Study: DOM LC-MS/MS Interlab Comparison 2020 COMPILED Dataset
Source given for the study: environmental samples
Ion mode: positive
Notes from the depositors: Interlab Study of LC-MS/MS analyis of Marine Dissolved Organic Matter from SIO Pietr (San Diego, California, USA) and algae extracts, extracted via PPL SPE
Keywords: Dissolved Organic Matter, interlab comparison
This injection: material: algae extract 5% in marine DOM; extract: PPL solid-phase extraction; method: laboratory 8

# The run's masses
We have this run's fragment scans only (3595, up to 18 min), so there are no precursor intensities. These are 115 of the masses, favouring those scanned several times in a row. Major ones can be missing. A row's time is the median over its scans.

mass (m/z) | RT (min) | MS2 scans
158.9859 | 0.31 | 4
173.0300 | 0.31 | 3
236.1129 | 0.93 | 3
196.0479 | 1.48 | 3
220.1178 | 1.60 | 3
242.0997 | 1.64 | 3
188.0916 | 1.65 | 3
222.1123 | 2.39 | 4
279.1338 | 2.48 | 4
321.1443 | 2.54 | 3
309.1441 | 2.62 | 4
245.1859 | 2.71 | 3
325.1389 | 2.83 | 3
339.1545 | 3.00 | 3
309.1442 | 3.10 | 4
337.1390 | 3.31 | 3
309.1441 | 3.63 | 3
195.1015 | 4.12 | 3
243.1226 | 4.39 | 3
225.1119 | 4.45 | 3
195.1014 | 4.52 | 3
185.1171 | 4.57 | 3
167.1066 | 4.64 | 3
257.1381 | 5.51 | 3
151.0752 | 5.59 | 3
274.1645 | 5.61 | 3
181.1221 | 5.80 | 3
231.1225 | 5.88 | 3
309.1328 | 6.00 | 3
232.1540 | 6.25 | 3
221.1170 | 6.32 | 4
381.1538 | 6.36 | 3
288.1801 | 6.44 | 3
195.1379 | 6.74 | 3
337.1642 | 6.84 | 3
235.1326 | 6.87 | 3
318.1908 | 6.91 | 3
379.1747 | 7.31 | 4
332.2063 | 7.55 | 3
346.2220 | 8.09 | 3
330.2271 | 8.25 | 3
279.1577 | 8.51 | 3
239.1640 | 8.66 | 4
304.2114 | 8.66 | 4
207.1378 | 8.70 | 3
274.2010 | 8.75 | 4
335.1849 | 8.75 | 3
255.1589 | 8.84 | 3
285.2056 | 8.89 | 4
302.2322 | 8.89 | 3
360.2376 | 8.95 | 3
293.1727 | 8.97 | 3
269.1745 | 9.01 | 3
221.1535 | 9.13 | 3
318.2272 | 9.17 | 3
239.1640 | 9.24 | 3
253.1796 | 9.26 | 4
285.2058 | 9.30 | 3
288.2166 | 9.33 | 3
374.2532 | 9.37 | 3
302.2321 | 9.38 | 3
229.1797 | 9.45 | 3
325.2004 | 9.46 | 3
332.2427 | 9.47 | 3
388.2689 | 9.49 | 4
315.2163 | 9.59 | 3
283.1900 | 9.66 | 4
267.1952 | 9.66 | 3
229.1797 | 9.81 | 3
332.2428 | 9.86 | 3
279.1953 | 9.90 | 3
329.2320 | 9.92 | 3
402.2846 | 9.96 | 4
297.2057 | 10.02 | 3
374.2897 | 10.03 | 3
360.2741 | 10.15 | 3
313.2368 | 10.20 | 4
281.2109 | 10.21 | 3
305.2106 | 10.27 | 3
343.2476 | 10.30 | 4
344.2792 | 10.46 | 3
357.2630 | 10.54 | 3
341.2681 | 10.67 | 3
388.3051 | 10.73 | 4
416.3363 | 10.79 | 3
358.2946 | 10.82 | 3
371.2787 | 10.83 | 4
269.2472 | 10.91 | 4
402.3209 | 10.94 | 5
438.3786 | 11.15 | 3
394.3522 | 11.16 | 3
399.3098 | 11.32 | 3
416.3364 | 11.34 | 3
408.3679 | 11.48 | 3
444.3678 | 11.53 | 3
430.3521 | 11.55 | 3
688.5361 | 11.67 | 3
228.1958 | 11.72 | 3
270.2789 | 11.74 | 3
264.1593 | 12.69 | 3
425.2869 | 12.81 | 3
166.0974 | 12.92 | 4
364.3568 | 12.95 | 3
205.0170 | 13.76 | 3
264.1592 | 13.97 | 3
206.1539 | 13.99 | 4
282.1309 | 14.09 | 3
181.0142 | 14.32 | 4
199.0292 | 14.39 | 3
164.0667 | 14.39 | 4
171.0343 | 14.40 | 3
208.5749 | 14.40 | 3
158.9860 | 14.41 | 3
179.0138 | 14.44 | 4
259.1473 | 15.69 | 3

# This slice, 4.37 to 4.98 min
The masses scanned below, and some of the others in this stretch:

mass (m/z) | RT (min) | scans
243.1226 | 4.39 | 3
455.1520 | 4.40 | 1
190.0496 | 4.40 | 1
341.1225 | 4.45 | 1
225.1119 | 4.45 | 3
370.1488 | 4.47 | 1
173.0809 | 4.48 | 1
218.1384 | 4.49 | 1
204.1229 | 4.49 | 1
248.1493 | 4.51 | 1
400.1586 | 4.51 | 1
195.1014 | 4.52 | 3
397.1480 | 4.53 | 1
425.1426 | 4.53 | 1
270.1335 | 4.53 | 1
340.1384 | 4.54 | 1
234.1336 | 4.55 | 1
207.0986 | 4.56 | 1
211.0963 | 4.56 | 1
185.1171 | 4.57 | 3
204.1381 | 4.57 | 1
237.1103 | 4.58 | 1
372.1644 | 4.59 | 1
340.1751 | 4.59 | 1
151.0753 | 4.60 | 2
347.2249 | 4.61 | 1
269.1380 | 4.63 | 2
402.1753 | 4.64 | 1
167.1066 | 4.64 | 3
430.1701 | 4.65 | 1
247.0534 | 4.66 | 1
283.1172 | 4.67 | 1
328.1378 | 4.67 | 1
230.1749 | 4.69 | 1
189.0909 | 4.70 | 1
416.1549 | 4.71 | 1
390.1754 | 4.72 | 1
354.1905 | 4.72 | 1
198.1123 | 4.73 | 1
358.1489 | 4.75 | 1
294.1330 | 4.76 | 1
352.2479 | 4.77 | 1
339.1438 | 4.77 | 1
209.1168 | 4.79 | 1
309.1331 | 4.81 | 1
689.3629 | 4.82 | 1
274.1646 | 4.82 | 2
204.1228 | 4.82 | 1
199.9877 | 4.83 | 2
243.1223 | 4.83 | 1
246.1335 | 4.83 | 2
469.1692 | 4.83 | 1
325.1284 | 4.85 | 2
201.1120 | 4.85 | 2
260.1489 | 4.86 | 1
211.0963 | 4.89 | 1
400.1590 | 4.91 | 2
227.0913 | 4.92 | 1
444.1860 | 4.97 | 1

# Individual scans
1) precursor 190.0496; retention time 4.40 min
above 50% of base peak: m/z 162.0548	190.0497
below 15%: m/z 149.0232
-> Ion C10H8NO3+, likely [M+H]+ of C10H7NO3; structure open. (p = 0.86).
Chance of each structure for C10H7NO3 [M+H]+:
Kynurenic acid, O=C(O)c1cc(=O)c2ccccc2[nH]1, p=30%
8-hydroxy-2-quinolinecarboxylic acid, O=C(O)c1ccc2cccc(O)c2n1, p=5%
not listed, p=65%
Annotated peaks:
149.0232: C8H5O3+
162.0548: C9H8NO2+
190.0497: precursor

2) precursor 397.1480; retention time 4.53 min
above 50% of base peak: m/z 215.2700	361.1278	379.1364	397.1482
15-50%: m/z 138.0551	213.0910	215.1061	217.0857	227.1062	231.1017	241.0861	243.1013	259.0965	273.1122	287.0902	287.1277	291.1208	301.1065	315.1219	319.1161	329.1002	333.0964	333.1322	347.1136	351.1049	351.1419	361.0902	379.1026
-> The ion is C19H25O9+. A better scan would help confirm this.

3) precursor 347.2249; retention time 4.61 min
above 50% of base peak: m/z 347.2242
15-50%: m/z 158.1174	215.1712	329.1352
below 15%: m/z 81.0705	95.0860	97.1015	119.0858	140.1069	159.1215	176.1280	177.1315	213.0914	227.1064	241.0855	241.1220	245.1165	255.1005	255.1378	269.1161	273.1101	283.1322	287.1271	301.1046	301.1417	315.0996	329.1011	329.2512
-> Small ions: 140.1069 C8H14NO+, 119.0858 C9H11+, 97.1015 C7H13+, 95.0860 C7H11+, 81.0705 C6H9+.

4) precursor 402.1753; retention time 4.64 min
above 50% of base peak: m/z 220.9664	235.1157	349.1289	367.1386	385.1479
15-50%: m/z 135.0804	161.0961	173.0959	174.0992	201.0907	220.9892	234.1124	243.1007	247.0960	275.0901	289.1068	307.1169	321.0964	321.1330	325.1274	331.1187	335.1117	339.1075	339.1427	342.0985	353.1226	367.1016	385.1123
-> Tentative composition C18H28NO9+.

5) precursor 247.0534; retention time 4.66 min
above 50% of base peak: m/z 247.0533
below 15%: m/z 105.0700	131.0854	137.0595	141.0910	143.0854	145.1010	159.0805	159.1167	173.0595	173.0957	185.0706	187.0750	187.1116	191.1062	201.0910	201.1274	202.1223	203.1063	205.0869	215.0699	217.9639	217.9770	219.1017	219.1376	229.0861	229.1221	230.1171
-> Small ions: 159.0805 C11H11O+, 143.0854 C11H11+, 131.0854 C10H11+, 105.0700 C8H9+.

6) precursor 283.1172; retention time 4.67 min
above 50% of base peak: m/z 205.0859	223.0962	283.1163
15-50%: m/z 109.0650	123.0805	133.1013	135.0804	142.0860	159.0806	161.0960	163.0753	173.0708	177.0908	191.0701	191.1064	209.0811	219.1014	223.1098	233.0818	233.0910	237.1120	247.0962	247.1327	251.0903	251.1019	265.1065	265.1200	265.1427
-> Precursor loses H2O to 265.1065, CH2O2 to 237.1120, C2H4O2 to 223.0962, CH2O2 + H2O to 219.1014. Small ions: 173.0708 C10H9N2O+, 161.0960 C11H13O+, 135.0804 C9H11O+, 133.1013 C10H13+, 123.0805 C8H11O+, 109.0650 C7H9O+.

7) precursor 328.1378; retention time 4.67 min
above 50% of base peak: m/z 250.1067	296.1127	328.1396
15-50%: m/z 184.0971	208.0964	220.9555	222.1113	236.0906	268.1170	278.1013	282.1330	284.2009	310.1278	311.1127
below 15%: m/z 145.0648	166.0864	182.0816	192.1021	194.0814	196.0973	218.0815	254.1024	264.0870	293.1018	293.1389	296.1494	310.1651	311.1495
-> Tentative composition C15H22NO7+.

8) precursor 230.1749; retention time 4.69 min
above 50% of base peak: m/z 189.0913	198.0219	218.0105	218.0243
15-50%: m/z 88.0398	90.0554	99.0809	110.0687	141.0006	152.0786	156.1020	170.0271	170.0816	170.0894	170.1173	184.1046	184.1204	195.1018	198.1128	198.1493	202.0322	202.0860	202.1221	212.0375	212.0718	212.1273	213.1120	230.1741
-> Tentative composition C12H24NO3+.

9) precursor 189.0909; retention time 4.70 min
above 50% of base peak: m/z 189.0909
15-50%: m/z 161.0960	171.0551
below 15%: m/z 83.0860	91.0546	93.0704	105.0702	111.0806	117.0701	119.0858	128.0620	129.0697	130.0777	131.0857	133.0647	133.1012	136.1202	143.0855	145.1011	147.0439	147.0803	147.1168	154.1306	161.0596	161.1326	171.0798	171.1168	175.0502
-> The ion is C12H13O2+. (p = 0.99).
Annotated peaks:
91.0546: C7H7+
93.0704: C7H9+
105.0702: C8H9+
117.0701: C9H9+
119.0858: C9H11+
129.0697: C10H9+
130.0777: C10H10+•
131.0857: C10H11+
133.0647: C9H9O+
133.1012: C10H13+
143.0855: C11H11+
145.1011: C11H13+
147.0439: C9H7O2+
147.0803: C10H11O+
161.0596: C10H9O2+
161.0960: C11H13O+
171.0798: C12H11O+
189.0909: precursor

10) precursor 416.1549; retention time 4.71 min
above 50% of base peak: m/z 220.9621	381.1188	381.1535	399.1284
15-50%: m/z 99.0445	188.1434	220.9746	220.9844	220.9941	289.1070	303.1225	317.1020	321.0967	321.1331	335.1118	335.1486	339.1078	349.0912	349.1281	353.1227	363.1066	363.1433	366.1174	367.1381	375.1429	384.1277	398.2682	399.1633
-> Tentative composition C18H26NO10+.

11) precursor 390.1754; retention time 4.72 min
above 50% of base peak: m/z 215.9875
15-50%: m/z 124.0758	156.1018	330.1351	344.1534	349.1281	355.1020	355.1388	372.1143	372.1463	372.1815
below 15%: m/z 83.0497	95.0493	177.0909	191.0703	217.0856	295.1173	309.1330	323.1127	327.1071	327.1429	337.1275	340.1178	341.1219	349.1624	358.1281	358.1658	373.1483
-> Tentative composition C17H28NO9+. Another ion of the same compound would help confirm this.

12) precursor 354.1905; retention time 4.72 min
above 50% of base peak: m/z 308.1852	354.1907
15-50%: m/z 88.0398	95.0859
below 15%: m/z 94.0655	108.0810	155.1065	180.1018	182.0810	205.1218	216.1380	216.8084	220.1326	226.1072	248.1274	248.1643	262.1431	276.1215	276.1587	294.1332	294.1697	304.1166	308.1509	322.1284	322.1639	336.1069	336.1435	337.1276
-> Ion C18H28NO6+, likely [M+H]+ of C18H27NO6; structure open. (p = 0.89).
Annotated peaks:
88.0398: C3H6NO2+
94.0655: C6H8N+
95.0859: C7H11+
155.1065: C9H15O2+
180.1018: C10H14NO2+
182.0810: C9H12NO3+
205.1218: C13H17O2+
216.1380: C14H18NO+
226.1072: C11H16NO4+
248.1643: C15H22NO2+
294.1332: C15H20NO5+
294.1697: C16H24NO4+
308.1852: C17H26NO4+
354.1907: precursor

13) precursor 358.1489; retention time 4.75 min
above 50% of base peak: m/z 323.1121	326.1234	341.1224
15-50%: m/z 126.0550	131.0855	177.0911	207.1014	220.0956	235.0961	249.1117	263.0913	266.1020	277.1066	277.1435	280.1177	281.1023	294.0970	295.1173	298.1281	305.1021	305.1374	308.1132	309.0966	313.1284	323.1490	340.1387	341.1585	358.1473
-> Tentative composition C16H24NO8+. (p = 0.58).
Annotated peaks:
131.0855: C10H11+
177.0911: C11H13O2+
207.1014: C12H15O3+
235.0961: C13H15O4+
249.1117: C14H17O4+
263.0913: C14H15O5+
266.1020: C13H16NO5+
277.1066: C15H17O5+
280.1177: C14H18NO5+
281.1023: C14H17O6+
294.0970: C14H16NO6+
295.1173: C15H19O6+
298.1281: C14H20NO6+
305.1021: C16H17O6+
308.1132: C15H18NO6+
309.0966: C15H17O7+
313.1284: C15H21O7+
326.1234: C15H20NO7+
340.1387: C16H22NO7+
358.1473: precursor

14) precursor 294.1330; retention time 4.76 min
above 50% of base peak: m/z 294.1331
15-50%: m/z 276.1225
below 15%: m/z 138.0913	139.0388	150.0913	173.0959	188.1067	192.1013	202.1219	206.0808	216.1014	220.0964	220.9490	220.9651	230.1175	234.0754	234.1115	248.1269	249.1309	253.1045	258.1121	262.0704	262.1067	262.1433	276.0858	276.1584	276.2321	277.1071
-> Ion C15H20NO5+, likely [M+H]+ of C15H19NO5; structure open.

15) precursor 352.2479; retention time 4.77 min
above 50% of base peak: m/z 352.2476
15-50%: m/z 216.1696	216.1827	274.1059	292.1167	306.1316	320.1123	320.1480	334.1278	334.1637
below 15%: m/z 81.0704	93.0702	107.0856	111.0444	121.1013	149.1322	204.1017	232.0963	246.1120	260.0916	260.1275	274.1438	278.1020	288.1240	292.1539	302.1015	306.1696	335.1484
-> Tentative composition C20H34NO4+.

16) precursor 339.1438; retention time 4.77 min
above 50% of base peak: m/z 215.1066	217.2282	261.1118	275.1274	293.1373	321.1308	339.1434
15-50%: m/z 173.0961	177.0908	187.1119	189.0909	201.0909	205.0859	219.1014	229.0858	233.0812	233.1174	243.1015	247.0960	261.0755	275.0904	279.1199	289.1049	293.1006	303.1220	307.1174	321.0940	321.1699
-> Ion C17H23O7+, likely [M+H]+ of C17H22O7; structure open. (p = 0.97).
Annotated peaks:
173.0961: C12H13O+
177.0908: C11H13O2+
187.1119: C13H15O+
189.0909: C12H13O2+
201.0909: C13H13O2+
205.0859: C12H13O3+
215.1066: C14H15O2+
219.1014: C13H15O3+
229.0858: C14H13O3+
233.0812: C13H13O4+
233.1174: C14H17O3+
243.1015: C15H15O3+
247.0960: C14H15O4+
261.0755: C14H13O5+
261.1118: C15H17O4+
275.1274: C16H19O4+
307.1174: C16H19O6+
339.1434: precursor

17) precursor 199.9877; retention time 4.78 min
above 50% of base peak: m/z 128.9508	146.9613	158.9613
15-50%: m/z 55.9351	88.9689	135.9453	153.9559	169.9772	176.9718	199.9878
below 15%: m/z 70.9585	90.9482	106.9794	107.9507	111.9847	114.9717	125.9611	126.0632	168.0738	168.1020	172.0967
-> Likely inorganic or metal-containing ion. (p = 0.80)

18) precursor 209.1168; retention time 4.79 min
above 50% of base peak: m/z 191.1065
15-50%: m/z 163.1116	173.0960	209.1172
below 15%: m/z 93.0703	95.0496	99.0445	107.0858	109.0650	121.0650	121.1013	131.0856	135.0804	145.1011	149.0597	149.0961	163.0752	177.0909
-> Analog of Loliolide (CC1(C)CC(O)CC2(C)OC(=O)C=C12); mass difference +12.0000, +C. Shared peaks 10, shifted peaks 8. So [M+H]+ of C12H16O3. Treat the relationship as a lead only.
Annotated peaks:
93.0703: C7H9+
95.0496: C6H7O+
99.0445: C5H7O2+
107.0858: C8H11+
109.0650: C7H9O+
121.0650: C8H9O+
121.1013: C9H13+
131.0856: C10H11+
135.0804: C9H11O+
145.1011: C11H13+
149.0597: C9H9O2+
149.0961: C10H13O+
163.0752: C10H11O2+
163.1116: C11H15O+
173.0960: C12H13O+
191.1065: C12H15O2+
209.1172: precursor

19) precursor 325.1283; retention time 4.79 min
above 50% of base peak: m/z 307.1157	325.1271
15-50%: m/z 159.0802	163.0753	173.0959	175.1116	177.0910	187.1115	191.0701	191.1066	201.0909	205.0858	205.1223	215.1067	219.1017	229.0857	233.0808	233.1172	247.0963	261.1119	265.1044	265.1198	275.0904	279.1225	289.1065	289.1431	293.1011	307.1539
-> Ion C16H21O7+, likely [M+H]+ of C16H20O7; structure open. (p = 0.87).
Annotated peaks:
159.0802: C11H11O+
163.0753: C10H11O2+
173.0959: C12H13O+
175.1116: C12H15O+
177.0910: C11H13O2+
187.1115: C13H15O+
191.0701: C11H11O3+
191.1066: C12H15O2+
201.0909: C13H13O2+
205.0858: C12H13O3+
205.1223: C13H17O2+
215.1067: C14H15O2+
219.1017: C13H15O3+
229.0857: C14H13O3+
233.0808: C13H13O4+
233.1172: C14H17O3+
247.0963: C14H15O4+
261.1119: C15H17O4+
279.1225: C15H19O5+
325.1271: precursor

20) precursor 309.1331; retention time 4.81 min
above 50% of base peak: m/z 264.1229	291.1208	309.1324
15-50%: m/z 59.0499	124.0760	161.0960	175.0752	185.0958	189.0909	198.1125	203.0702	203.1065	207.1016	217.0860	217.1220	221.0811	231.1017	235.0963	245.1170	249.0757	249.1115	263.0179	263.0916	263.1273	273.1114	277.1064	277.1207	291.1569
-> Ion C16H21O6+, likely [M+H]+ of C16H20O6; structure open. (p = 0.77).
Annotated peaks:
59.0499: C3H7O+
161.0960: C11H13O+
175.0752: C11H11O2+
185.0958: C13H13O+
189.0909: C12H13O2+
203.0702: C12H11O3+
203.1065: C13H15O2+
207.1016: C12H15O3+
217.0860: C13H13O3+
217.1220: C14H17O2+
221.0811: C12H13O4+
231.1017: C14H15O3+
235.0963: C13H15O4+
245.1170: C15H17O3+
249.0757: C13H13O5+
263.0916: C14H15O5+
263.1273: C15H19O4+
309.1324: precursor

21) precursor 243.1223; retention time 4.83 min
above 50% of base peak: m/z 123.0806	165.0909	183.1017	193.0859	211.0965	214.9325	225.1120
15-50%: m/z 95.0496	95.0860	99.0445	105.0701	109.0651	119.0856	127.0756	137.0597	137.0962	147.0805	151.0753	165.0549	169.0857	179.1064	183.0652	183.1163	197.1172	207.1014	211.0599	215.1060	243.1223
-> Ion C12H19O5+, likely [M+H]+ of C12H18O5; structure open. (p = 0.85).
Annotated peaks:
95.0496: C6H7O+
95.0860: C7H11+
99.0445: C5H7O2+
105.0701: C8H9+
109.0651: C7H9O+
119.0856: C9H11+
123.0806: C8H11O+
127.0756: C7H11O2+
137.0597: C8H9O2+
137.0962: C9H13O+
147.0805: C10H11O+
151.0753: C9H11O2+
165.0549: C9H9O3+
165.0909: C10H13O2+
169.0857: C9H13O3+
179.1064: C11H15O2+
183.0652: C9H11O4+
183.1017: C10H15O3+
193.0859: C11H13O3+
197.1172: C11H17O3+
207.1014: C12H15O3+
211.0965: C11H15O4+
225.1120: C12H17O4+
243.1223: precursor

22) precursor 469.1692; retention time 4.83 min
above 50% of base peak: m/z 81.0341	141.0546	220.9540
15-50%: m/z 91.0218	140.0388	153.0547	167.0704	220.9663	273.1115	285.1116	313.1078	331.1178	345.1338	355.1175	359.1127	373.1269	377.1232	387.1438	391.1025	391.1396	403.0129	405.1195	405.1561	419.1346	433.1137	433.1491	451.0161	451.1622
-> Ion C22H29O11+, likely [M+H]+ of C22H28O11; structure open. A better scan would help confirm this. (p = 0.72).
Annotated peaks:
81.0341: C5H5O+
141.0546: C7H9O3+
153.0547: C8H9O3+
167.0704: C9H11O3+
331.1178: C18H19O6+
345.1338: C19H21O6+
355.1175: C20H19O6+
359.1127: C19H19O7+
377.1232: C19H21O8+
387.1438: C21H23O7+
391.1025: C19H19O9+
391.1396: C20H23O8+
405.1195: C20H21O9+
405.1561: C21H25O8+
419.1346: C21H23O9+
433.1491: C22H25O9+

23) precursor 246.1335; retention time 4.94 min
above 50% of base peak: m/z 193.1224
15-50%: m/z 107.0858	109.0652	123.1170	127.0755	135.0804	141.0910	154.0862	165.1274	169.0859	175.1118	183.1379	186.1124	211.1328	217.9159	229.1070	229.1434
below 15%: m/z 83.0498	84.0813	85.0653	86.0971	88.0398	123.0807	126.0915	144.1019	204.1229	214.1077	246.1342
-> The ion is C11H20NO5+. Another ion of the same compound would help confirm this. (p = 0.93).
Annotated peaks:
83.0498: C5H7O+
85.0653: C5H9O+
107.0858: C8H11+
109.0652: C7H9O+
123.0807: C8H11O+
123.1170: C9H15+
127.0755: C7H11O2+
135.0804: C9H11O+
141.0910: C8H13O2+
154.0862: C8H12NO2+
169.0859: C9H13O3+
186.1124: C9H16NO3+
204.1229: C9H18NO4+
214.1077: C10H16NO4+
229.1070: C11H17O5+
246.1342: precursor

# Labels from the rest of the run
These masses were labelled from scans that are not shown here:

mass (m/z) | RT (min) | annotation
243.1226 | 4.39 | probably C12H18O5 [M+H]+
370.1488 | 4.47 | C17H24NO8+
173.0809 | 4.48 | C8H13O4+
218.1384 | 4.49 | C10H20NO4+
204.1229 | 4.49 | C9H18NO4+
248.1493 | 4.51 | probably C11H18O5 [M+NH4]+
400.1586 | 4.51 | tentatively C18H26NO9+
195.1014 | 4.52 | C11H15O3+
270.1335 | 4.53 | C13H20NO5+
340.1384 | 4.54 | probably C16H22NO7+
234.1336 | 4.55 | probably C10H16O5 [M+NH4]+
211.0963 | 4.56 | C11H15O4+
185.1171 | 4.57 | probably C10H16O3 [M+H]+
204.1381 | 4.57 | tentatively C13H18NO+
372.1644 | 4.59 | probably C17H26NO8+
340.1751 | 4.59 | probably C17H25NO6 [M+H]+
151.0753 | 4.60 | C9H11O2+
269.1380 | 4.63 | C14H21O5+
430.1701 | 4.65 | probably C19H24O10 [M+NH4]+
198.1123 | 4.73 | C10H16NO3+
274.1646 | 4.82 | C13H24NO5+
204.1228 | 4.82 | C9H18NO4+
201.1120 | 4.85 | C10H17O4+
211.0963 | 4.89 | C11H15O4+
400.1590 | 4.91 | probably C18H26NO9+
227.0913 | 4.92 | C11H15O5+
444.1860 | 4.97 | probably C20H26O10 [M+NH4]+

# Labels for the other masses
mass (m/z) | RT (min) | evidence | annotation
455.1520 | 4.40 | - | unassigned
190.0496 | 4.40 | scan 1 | probably C10H7NO3 [M+H]+
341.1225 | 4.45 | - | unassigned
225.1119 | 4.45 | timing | probably [M+H-H2O]+ of the molecule that gives 243.1226 (C12H18O5)
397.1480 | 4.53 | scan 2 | probably C19H25O9+
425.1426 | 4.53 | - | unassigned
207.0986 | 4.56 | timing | probably [M+Na]+ of the molecule that gives 185.1171 (C10H16O3)
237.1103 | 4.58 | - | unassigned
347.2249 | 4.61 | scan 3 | unassigned
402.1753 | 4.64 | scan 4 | tentatively C18H28NO9+
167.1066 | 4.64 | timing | probably [M+H-H2O]+ of the molecule that gives 185.1171 (C10H16O3)
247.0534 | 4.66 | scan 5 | unassigned
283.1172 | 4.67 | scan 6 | unassigned
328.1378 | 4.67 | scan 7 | tentatively C15H22NO7+
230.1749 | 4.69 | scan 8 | tentatively C12H24NO3+
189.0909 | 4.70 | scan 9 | C12H13O2+
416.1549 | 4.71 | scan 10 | tentatively C18H26NO10+
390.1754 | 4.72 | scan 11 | tentatively C17H28NO9+
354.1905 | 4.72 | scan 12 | probably C18H27NO6 [M+H]+
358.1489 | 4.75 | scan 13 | tentatively C16H24NO8+
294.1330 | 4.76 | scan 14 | probably C15H19NO5 [M+H]+
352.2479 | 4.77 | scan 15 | tentatively C20H34NO4+
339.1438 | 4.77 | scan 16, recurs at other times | probably C17H22O7 [M+H]+ (perhaps background, or a peak's tail)
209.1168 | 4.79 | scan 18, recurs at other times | probably C12H16O3 [M+H]+ (perhaps background, or a peak's tail)
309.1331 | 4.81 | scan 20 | probably C16H20O6 [M+H]+
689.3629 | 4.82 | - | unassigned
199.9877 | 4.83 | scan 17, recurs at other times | probably an inorganic or metal-containing ion (perhaps background, or a peak's tail)
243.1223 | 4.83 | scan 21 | probably C12H18O5 [M+H]+
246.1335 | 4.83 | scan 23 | probably C11H20NO5+
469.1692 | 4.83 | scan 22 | probably C22H28O11 [M+H]+
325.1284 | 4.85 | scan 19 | probably C16H20O7 [M+H]+
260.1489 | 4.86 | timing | probably [M+NH4]+ of the molecule that gives 243.1223 (C12H18O5)

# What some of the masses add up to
- At 4.39 min, 2 masses probably come from one molecule, C12H18O5: 243.1226 [M+H]+ and 225.1119 [M+H-H2O]+.
- At 4.57 min, 3 masses probably come from one molecule, C10H16O3: 185.1171 [M+H]+, 207.0986 [M+Na]+ and 167.1066 [M+H-H2O]+.
- At 4.83 min, 2 masses probably come from one molecule, C12H18O5: 243.1223 [M+H]+ and 260.1489 [M+NH4]+.